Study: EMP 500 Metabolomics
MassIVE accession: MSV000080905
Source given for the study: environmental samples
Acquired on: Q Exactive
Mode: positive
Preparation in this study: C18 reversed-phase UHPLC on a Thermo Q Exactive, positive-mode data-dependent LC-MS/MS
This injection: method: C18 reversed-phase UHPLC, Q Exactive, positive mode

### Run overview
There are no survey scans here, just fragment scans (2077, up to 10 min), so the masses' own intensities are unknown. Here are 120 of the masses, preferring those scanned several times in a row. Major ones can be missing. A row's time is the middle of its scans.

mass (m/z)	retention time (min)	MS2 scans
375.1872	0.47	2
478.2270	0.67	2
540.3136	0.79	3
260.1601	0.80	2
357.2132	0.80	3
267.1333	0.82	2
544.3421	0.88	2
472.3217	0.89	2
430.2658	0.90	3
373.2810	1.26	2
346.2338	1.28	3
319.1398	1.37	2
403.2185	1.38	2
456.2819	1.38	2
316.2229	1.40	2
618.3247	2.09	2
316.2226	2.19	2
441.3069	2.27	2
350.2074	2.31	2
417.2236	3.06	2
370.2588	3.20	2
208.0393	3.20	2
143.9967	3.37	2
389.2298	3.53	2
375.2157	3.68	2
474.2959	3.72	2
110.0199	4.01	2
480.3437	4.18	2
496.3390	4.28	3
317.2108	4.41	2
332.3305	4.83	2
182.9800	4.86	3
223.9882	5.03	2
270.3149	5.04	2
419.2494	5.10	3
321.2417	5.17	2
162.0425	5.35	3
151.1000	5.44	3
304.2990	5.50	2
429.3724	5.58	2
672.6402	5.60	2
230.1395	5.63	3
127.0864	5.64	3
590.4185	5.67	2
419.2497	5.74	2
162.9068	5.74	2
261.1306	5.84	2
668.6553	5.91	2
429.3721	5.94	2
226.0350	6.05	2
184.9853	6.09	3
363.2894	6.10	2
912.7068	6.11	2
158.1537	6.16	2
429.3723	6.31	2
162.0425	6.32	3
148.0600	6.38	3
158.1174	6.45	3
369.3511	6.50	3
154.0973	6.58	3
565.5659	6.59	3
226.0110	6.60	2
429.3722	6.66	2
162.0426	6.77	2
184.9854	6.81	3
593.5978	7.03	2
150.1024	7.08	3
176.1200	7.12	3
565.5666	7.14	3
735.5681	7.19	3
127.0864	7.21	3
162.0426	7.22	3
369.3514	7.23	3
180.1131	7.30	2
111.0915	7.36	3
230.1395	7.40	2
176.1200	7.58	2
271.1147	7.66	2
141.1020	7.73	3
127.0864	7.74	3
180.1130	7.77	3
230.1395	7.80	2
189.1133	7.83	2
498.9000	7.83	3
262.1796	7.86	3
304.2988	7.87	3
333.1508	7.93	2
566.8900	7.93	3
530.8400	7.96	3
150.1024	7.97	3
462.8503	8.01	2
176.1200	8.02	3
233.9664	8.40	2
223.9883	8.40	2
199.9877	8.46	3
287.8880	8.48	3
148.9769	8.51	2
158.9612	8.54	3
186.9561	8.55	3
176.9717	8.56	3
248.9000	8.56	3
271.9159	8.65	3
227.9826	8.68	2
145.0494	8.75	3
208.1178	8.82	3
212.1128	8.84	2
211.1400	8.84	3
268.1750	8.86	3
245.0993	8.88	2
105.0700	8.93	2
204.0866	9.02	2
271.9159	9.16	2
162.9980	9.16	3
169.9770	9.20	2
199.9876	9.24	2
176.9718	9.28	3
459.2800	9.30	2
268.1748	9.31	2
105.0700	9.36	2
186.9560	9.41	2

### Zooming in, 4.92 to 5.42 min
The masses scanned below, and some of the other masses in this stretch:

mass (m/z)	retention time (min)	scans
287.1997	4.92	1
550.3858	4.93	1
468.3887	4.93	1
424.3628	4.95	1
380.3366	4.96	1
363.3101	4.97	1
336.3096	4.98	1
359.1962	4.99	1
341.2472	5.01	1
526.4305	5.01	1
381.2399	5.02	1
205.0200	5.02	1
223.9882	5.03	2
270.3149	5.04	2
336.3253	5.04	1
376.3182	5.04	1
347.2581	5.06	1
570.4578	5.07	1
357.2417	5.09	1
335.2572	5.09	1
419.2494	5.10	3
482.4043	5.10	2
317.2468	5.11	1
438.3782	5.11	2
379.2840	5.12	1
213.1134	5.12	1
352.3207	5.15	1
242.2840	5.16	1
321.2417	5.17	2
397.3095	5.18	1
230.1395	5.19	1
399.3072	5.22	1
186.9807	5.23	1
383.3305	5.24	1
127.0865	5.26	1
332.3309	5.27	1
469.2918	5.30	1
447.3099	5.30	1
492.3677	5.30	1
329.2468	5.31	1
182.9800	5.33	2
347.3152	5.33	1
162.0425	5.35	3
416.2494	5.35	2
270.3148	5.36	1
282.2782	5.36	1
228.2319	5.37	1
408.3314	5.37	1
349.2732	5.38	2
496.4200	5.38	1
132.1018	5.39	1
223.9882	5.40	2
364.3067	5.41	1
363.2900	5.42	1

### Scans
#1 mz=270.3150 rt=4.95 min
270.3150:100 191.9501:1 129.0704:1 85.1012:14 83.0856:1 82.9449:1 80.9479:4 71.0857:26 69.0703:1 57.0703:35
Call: Composition C18H40N+; not identified further. Confidence 1.00. Likely class: Organonitrogen compounds.
Peaks:
  57.0703 C4H9+
  71.0857 C5H11+ (C13H29N lost)
  85.1012 C6H13+ (C12H27N lost)
  270.3150 precursor

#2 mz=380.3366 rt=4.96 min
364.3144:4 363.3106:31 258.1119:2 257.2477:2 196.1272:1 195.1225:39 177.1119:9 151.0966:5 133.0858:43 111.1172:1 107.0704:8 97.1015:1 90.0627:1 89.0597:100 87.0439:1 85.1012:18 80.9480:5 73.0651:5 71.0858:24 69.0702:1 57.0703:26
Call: Likely 3,6,9,12-Tetraoxatetracosan-1-ol, CCCCCCCCCCCCOCCOCCOCCOCCO or a close isomer (C20H42O5, [M+NH4]+). Confidence 0.80. Likely class: Organooxygen compounds.
Peaks:
  57.0703 C4H9+
  71.0858 C5H11+
  73.0651 C4H9O+
  85.1012 C6H13+
  107.0704 C4H11O3+
  151.0966 C6H15O4+
  195.1225 C8H19O5+ (C12H27N lost)
  363.3106 C20H43O5+ (NH3 lost)

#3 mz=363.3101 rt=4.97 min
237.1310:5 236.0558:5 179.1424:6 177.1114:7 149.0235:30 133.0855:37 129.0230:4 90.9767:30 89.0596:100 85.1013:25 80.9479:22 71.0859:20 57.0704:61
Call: Elutes with scan 2, and the two masses fit one molecule, C20H42O5, as [M+NH4]+ there and [M+H]+ here. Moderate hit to 3,6,9,12-Tetraoxatetracosan-1-ol, CCCCCCCCCCCCOCCOCCOCCOCCO; C20H42O5 as [M+H]+. The formula is firmer than the structure. Chain, branch and double-bond positions are not determined.
Peaks:
  57.0704 C4H9+
  71.0859 C5H11+
  85.1013 C6H13+

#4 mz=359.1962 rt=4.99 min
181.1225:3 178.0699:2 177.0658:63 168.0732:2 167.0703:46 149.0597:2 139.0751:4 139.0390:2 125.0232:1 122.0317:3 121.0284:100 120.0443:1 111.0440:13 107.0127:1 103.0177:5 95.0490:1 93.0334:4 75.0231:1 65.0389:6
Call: Likely formula C20H26N2O4 ([M+H]+, ion C20H27N2O4+). Confidence 0.71.
Peaks:
  65.0389 C5H5+
  111.0440 C6H7O2+
  121.0284 C7H5O2+
  167.0703 C9H11O3+ (C11H16N2O lost)
  177.0658 C9H9N2O2+ (C11H18O2 lost)

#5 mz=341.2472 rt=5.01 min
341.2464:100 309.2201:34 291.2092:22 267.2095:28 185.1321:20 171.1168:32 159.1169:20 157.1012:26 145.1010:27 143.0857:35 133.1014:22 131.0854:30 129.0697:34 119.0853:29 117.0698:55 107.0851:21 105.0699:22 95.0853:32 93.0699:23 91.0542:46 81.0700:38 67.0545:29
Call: Composition C23H33O2+; not identified further. Confidence 1.00.
Peaks:
  67.0545 C5H7+
  81.0700 C6H9+
  91.0542 C7H7+
  93.0699 C7H9+
  95.0853 C7H11+
  105.0699 C8H9+
  107.0851 C8H11+
  117.0698 C9H9+
  119.0853 C9H11+
  129.0697 C10H9+
  131.0854 C10H11+
  133.1014 C10H13+
  143.0857 C11H11+ (C12H22O2 lost)
  145.1010 C11H13+ (C12H20O2 lost)
  157.1012 C12H13+ (C11H20O2 lost)
  159.1169 C12H15+ (C11H18O2 lost)
  171.1168 C13H15+ (C10H18O2 lost)
  185.1321 C14H17+ (C9H16O2 lost)
  267.2095 C20H27+ (C3H6O2 lost)
  309.2201 C22H29O+ (CH4O lost)
  341.2464 precursor

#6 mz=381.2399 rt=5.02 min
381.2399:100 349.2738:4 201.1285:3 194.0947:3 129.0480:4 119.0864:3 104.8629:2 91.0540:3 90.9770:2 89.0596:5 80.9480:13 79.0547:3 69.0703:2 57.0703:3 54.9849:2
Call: Composition C23H34NaO3+; not identified further. Another ion of the same compound would help confirm this.

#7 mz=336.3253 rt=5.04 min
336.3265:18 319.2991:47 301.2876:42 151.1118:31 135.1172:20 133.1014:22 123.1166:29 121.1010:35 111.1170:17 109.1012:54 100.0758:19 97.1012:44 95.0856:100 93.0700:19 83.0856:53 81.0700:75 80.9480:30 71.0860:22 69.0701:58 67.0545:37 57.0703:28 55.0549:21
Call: Tentatively the lipid FA 22:2 amide (C22H41NO, [M+H]+). Confidence 0.61.
Peaks:
  55.0549 C4H7+
  57.0703 C4H9+
  67.0545 C5H7+
  69.0701 C5H9+
  71.0860 C5H11+
  81.0700 C6H9+
  83.0856 C6H11+
  93.0700 C7H9+
  95.0856 C7H11+
  97.1012 C7H13+
  100.0758 C5H10NO+
  109.1012 C8H13+
  111.1170 C8H15+
  121.1010 C9H13+
  123.1166 C9H15+
  133.1014 C10H13+
  135.1172 C10H15+
  151.1118 C10H15O+ (C12H27N lost)
  301.2876 C22H37+ (H2O + NH3 lost)
  319.2991 C22H39O+ (NH3 lost)
  336.3265 precursor

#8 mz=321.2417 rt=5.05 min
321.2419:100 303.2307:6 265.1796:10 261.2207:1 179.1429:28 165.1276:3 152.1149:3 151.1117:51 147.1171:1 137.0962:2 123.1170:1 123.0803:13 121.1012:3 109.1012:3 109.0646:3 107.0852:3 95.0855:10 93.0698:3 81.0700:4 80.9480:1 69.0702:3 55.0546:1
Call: Composition C20H33O3+; not identified further. Confidence 1.00.
Peaks:
  69.0702 C5H9+
  81.0700 C6H9+
  93.0698 C7H9+
  95.0855 C7H11+
  107.0852 C8H11+
  109.0646 C7H9O+
  109.1012 C8H13+
  121.1012 C9H13+
  123.0803 C8H11O+ (C12H22O2 lost)
  137.0962 C9H13O+ (C11H20O2 lost)
  151.1117 C10H15O+ (C10H18O2 lost)
  165.1276 C11H17O+ (C9H16O2 lost)
  179.1429 C12H19O+ (C8H14O2 lost)
  265.1796 C16H25O3+ (C4H8 lost)
  303.2307 C20H31O2+ (H2O lost)
  321.2419 precursor

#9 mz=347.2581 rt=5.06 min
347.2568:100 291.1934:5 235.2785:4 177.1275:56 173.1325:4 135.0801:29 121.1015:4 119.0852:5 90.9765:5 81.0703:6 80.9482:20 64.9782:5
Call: Tentative composition C22H35O3+. Another ion of the same compound would help confirm this. Confidence 0.69.
Peaks:
  81.0703 C6H9+
  119.0852 C9H11+
  121.1015 C9H13+
  135.0801 C9H11O+
  173.1325 C13H17+ (C9H18O3 lost)
  177.1275 C12H17O+ (C10H18O2 lost)
  347.2568 precursor

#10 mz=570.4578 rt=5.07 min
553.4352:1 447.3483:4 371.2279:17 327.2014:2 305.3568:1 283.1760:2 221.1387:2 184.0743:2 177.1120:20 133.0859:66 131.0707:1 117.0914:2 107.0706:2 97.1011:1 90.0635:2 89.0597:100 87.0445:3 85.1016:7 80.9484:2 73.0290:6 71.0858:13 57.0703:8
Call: Likely formula C29H60O9 ([M+NH4]+, ion C29H64NO9+). Confidence 0.94. Likely class: Organooxygen compounds.
Peaks:
  57.0703 C4H9+
  71.0858 C5H11+
  73.0290 C3H5O2+
  85.1016 C6H13+
  89.0597 C4H9O2+
  133.0859 C6H13O3+
  177.1120 C8H17O4+
  371.2279 C16H35O9+ (C13H29N lost)
Chance of each structure for C29H60O9 [M+NH4]+:
  CCCCCCCCCCCC(C)OCCOCCOCCOCCOCCOCCOCCOCCO: 0.26
  CCCCCCCCCCCCCOCCOCCOCCOCCOCCOCCOCCOCCO: 0.14
  CCCCCCCCCCC(CC)OCCOCCOCCOCCOCCOCCOCCOCCO (in silico): 0.04
  CCCCCCC(CCCCCC)OCCOCCOCCOCCOCCOCCOCCOCCO (in silico): 0.03
  other: 0.53

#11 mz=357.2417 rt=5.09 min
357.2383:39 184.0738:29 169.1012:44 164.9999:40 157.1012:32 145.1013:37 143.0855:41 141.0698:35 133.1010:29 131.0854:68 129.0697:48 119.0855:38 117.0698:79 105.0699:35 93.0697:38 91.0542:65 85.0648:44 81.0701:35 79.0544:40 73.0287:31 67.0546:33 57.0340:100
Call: Composition C23H33O3+; not identified further. Confidence 1.00.
Peaks:
  57.0340 C3H5O+
  67.0546 C5H7+
  73.0287 C3H5O2+
  79.0544 C6H7+
  81.0701 C6H9+
  85.0648 C5H9O+
  91.0542 C7H7+
  93.0697 C7H9+
  105.0699 C8H9+
  117.0698 C9H9+
  119.0855 C9H11+
  129.0697 C10H9+
  131.0854 C10H11+
  133.1010 C10H13+
  141.0698 C11H9+
  143.0855 C11H11+
  145.1013 C11H13+
  157.1012 C12H13+
  169.1012 C13H13+ (C10H20O3 lost)
  357.2383 precursor

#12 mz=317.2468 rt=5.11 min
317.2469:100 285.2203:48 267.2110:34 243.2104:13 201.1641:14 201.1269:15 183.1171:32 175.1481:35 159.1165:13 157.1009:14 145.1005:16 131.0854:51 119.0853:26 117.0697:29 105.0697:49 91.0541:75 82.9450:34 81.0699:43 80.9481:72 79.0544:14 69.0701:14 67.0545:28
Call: Composition C21H33O2+; not identified further. Confidence 1.00.
Peaks:
  67.0545 C5H7+
  69.0701 C5H9+
  79.0544 C6H7+
  81.0699 C6H9+
  91.0541 C7H7+
  105.0697 C8H9+
  117.0697 C9H9+
  119.0853 C9H11+ (C12H22O2 lost)
  131.0854 C10H11+ (C11H22O2 lost)
  145.1005 C11H13+ (C10H20O2 lost)
  157.1009 C12H13+ (C9H20O2 lost)
  159.1165 C12H15+ (C9H18O2 lost)
  175.1481 C13H19+ (C8H14O2 lost)
  201.1269 C14H17O+ (C7H16O lost)
  201.1641 C15H21+ (C6H12O2 lost)
  243.2104 C18H27+ (C3H6O2 lost)
  267.2110 C20H27+
  285.2203 C20H29O+ (CH4O lost)
  317.2469 precursor

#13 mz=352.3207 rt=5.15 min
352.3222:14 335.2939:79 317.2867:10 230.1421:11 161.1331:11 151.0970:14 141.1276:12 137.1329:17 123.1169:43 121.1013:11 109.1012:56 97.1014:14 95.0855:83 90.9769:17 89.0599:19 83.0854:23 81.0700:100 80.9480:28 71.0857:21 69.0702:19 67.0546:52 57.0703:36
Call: Composition C22H42NO2+; not identified further. Confidence 1.00.
Peaks:
  57.0703 C4H9+
  67.0546 C5H7+
  69.0702 C5H9+
  71.0857 C5H11+
  81.0700 C6H9+
  83.0854 C6H11+
  95.0855 C7H11+
  97.1014 C7H13+
  109.1012 C8H13+
  121.1013 C9H13+
  123.1169 C9H15+
  137.1329 C10H17+
  141.1276 C9H17O+
  161.1331 C12H17+
  335.2939 C22H39O2+ (NH3 lost)
  352.3222 precursor

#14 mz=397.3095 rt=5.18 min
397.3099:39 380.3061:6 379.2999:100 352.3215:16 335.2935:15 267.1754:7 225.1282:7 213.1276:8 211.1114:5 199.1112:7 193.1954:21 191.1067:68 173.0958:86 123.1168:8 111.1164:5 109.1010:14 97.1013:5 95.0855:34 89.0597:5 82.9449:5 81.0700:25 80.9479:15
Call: Composition C27H41O2+; not identified further. Confidence 1.00. Likely class: Steroids and steroid derivatives.
Peaks:
  81.0700 C6H9+
  95.0855 C7H11+
  97.1013 C7H13+
  109.1010 C8H13+
  111.1164 C8H15+
  123.1168 C9H15+
  173.0958 C12H13O+
  191.1067 C12H15O2+
  193.1954 C14H25+
  199.1112 C14H15O+ (C13H26O lost)
  211.1114 C15H15O+ (C12H26O lost)
  213.1276 C15H17O+ (C12H24O lost)
  225.1282 C16H17O+ (C11H24O lost)
  267.1754 C19H23O+ (C8H18O lost)
  379.2999 C27H39O+ (H2O lost)
  397.3099 precursor

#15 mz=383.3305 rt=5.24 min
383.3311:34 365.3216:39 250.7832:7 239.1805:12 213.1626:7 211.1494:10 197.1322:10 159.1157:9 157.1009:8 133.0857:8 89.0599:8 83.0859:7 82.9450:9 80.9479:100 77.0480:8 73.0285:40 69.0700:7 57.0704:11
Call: Composition C27H43O+; not identified further. A better scan would help confirm this. Some main peaks are unassigned, so the spectrum may be mixed.

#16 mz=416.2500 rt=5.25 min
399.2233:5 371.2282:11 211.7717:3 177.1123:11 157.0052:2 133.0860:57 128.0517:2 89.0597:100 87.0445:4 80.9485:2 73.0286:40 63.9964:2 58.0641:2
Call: Likely formula C17H34O10 ([M+NH4]+, ion C17H38NO10+). Confidence 0.90. Likely class: Carboxylic acids and derivatives.
Peaks:
  73.0286 C3H5O2+
  87.0445 C4H7O2+
  89.0597 C4H9O2+
  133.0860 C6H13O3+
  177.1123 C8H17O4+
  371.2282 C16H35O9+ (CH3NO lost)
  399.2233 C17H35O10+ (NH3 lost)
Chance of each structure for C17H34O10 [M+NH4]+:
  O=COCCOCCOCCOCCOCCOCCOCCOCCO (in silico): 0.21
  other: 0.79

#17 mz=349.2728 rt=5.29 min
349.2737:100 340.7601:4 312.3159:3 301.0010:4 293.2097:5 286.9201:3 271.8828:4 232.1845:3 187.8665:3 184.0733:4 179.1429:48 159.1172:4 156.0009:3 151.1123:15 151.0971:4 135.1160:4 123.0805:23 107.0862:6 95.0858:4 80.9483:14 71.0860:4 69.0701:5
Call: Tentative composition C22H37O3+. Confidence 0.88.
Peaks:
  69.0701 C5H9+
  71.0860 C5H11+
  95.0858 C7H11+
  107.0862 C8H11+
  123.0805 C8H11O+
  135.1160 C10H15+
  151.1123 C10H15O+ (C12H22O2 lost)
  159.1172 C12H15+ (C10H22O3 lost)
  179.1429 C12H19O+ (C10H18O2 lost)
  293.2097 C18H29O3+ (C4H8 lost)
  349.2737 precursor
Chance of each structure for C22H36O3 [M+H]+:
  12,15-Epoxy-13,14-dimethyleicosa-10,12,14-trienoic acid, CCCCCc1oc(C=CCCCCCCCCC(=O)O)c(C)c1C: 0.10
  13-(5-pentylfuran-2-yl)tridec-8-enoic acid, CCCCCc1ccc(CCCCC=CCCCCCCC(=O)O)o1: 0.04
  other: 0.86

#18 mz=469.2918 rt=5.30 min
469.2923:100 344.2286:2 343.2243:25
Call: Tentative composition C27H42NaO5+. Confidence 0.52.
Peaks:
  343.2243 C20H32NaO3+ (C7H10O2 lost)
  469.2923 precursor

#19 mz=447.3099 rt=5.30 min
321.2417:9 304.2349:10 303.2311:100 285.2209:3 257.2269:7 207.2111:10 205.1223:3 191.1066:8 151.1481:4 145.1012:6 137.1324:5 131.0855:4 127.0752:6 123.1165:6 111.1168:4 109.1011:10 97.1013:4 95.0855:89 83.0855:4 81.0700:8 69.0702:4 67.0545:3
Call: Composition C27H43O5+; not identified further. Confidence 0.96.
Peaks:
  69.0702 C5H9+
  81.0700 C6H9+
  95.0855 C7H11+
  97.1013 C7H13+
  109.1011 C8H13+
  123.1165 C9H15+
  127.0752 C7H11O2+
  131.0855 C10H11+
  137.1324 C10H17+
  145.1012 C11H13+
  151.1481 C11H19+
  191.1066 C12H15O2+
  207.2111 C15H27+
  257.2269 C19H29+ (C8H14O5 lost)
  303.2311 C20H31O2+ (C7H12O3 lost)
  321.2417 C20H33O3+ (C7H10O2 lost)
Chance of each structure for C27H42O5 [M+H]+:
  CC(C)CCCC(C)C1CCC2C(=CC(=O)OC3(C)CCC(O)CC3=O)C(=O)CCC21C: 0.19
  other: 0.81

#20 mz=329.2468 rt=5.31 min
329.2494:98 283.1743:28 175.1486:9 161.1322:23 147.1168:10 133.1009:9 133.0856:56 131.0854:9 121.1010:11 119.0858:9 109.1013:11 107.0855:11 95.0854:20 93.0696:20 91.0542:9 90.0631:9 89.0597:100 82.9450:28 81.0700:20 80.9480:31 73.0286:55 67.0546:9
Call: Low-mass fragments fit 161.1322 C12H17+, 147.1168 C11H15+, 133.1009 C10H13+, 131.0854 C10H11+, 121.1010 C9H13+, 119.0858 C9H11+, 109.1013 C8H13+, 107.0855 C8H11+, 95.0854 C7H11+, 93.0696 C7H9+, 91.0542 C7H7+, 89.0597 C4H9O2+, 81.0700 C6H9+, 73.0286 C3H5O2+, 67.0546 C5H7+.

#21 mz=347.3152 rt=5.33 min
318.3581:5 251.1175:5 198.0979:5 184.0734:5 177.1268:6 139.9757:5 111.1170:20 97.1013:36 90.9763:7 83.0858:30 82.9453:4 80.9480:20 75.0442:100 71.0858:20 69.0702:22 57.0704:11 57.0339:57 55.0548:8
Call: Likely formula C20H42O4 ([M+H]+, ion C20H43O4+). Confidence 0.97.
Peaks:
  55.0548 C4H7+
  57.0339 C3H5O+
  57.0704 C4H9+
  69.0702 C5H9+
  71.0858 C5H11+
  75.0442 C3H7O2+
  83.0858 C6H11+
  97.1013 C7H13+
  111.1170 C8H15+
Chance of each structure for C20H42O4 [M+H]+:
  3-(2-hydroxyheptadecoxy)propane-1,2-diol, CCCCCCCCCCCCCCCC(O)COCC(O)CO: 0.05
  1-O-(2R-methoxy-hexadecyl)-glycerol, CCCCCCCCCCCCCCC(COCC(O)CO)OC: 0.05
  other: 0.90

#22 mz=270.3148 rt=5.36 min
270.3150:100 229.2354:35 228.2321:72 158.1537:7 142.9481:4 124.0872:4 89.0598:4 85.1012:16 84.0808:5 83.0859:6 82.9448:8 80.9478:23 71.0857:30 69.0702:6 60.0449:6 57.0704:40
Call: Composition C18H40N+; not identified further.

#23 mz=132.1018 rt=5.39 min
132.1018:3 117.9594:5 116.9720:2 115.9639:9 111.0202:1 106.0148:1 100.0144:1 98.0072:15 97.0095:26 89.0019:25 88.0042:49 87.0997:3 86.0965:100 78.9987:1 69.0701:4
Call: Likely formula C6H13NO2 ([M+H]+, ion C6H14NO2+). Some main peaks are unassigned, so the spectrum may be mixed.

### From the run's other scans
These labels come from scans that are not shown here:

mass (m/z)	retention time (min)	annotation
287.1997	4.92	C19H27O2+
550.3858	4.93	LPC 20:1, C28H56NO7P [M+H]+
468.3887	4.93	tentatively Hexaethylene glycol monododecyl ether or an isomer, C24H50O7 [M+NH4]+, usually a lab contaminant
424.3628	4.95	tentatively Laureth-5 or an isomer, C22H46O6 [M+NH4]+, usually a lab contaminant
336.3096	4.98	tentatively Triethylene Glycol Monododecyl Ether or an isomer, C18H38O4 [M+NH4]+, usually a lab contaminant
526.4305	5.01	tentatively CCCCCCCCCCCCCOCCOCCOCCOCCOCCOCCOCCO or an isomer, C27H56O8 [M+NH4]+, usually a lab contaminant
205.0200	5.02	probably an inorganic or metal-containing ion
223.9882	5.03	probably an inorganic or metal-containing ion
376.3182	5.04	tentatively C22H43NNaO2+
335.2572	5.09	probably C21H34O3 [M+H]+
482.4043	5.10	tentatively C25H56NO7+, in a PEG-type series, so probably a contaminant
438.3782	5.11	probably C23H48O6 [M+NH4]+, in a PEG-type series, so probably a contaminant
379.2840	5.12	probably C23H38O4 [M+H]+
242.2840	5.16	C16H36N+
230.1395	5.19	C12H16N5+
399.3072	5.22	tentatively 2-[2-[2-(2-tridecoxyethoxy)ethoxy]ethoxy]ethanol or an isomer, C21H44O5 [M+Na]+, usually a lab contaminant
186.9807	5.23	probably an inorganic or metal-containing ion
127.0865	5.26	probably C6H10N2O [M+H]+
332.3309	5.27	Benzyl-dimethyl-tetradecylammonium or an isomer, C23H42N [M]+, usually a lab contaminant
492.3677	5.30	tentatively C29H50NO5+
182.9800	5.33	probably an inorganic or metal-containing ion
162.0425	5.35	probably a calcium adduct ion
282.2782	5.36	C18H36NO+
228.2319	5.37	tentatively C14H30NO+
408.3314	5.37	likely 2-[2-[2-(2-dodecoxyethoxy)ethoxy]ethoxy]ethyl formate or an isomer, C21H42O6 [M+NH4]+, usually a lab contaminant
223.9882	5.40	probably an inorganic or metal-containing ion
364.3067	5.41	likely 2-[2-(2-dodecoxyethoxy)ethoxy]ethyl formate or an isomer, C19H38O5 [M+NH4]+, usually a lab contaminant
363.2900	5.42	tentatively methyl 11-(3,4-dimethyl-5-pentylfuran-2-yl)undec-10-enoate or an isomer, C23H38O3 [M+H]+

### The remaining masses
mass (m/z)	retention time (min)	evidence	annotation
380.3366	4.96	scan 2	likely 3,6,9,12-Tetraoxatetracosan-1-ol or an isomer, C20H42O5 [M+NH4]+, usually a lab contaminant
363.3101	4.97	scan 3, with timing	probably [M+H]+ of the molecule that gives 380.3366 (likely 3,6,9,12-Tetraoxatetracosan-1-ol or an isomer), usually a lab contaminant
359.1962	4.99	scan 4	probably C20H26N2O4 [M+H]+
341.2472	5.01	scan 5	C23H33O2+
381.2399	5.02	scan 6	probably C23H34NaO3+
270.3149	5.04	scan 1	C18H40N+
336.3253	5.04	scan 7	tentatively FA 22:2 amide, C22H41NO [M+H]+, usually a lab contaminant
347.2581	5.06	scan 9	tentatively C22H35O3+
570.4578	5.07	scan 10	probably C29H60O9 [M+NH4]+, in a PEG-type series, so probably a contaminant
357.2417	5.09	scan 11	C23H33O3+
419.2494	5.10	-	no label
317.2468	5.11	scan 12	C21H33O2+
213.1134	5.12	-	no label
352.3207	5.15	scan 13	C22H42NO2+
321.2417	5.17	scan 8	C20H33O3+
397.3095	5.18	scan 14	C27H41O2+
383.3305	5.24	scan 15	probably C27H43O+ (the spectrum may be mixed)
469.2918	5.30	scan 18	tentatively C27H42NaO5+
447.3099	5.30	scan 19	C27H43O5+
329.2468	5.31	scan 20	no label
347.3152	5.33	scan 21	probably C20H42O4 [M+H]+
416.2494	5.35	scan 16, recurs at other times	probably C17H34O10 [M+NH4]+ (perhaps background, or a peak's tail)
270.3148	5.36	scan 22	probably C18H40N+
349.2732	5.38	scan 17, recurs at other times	tentatively C22H37O3+ (perhaps background, or a peak's tail)
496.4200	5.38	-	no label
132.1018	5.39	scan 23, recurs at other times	probably C6H13NO2 [M+H]+ (the spectrum may be mixed) (perhaps background, or a peak's tail)

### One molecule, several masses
- At 4.96 min, 2 masses probably come from one molecule, likely 3,6,9,12-Tetraoxatetracosan-1-ol or an isomer (C20H42O5), usually a lab contaminant: 380.3366 [M+NH4]+ and 363.3101 [M+H]+.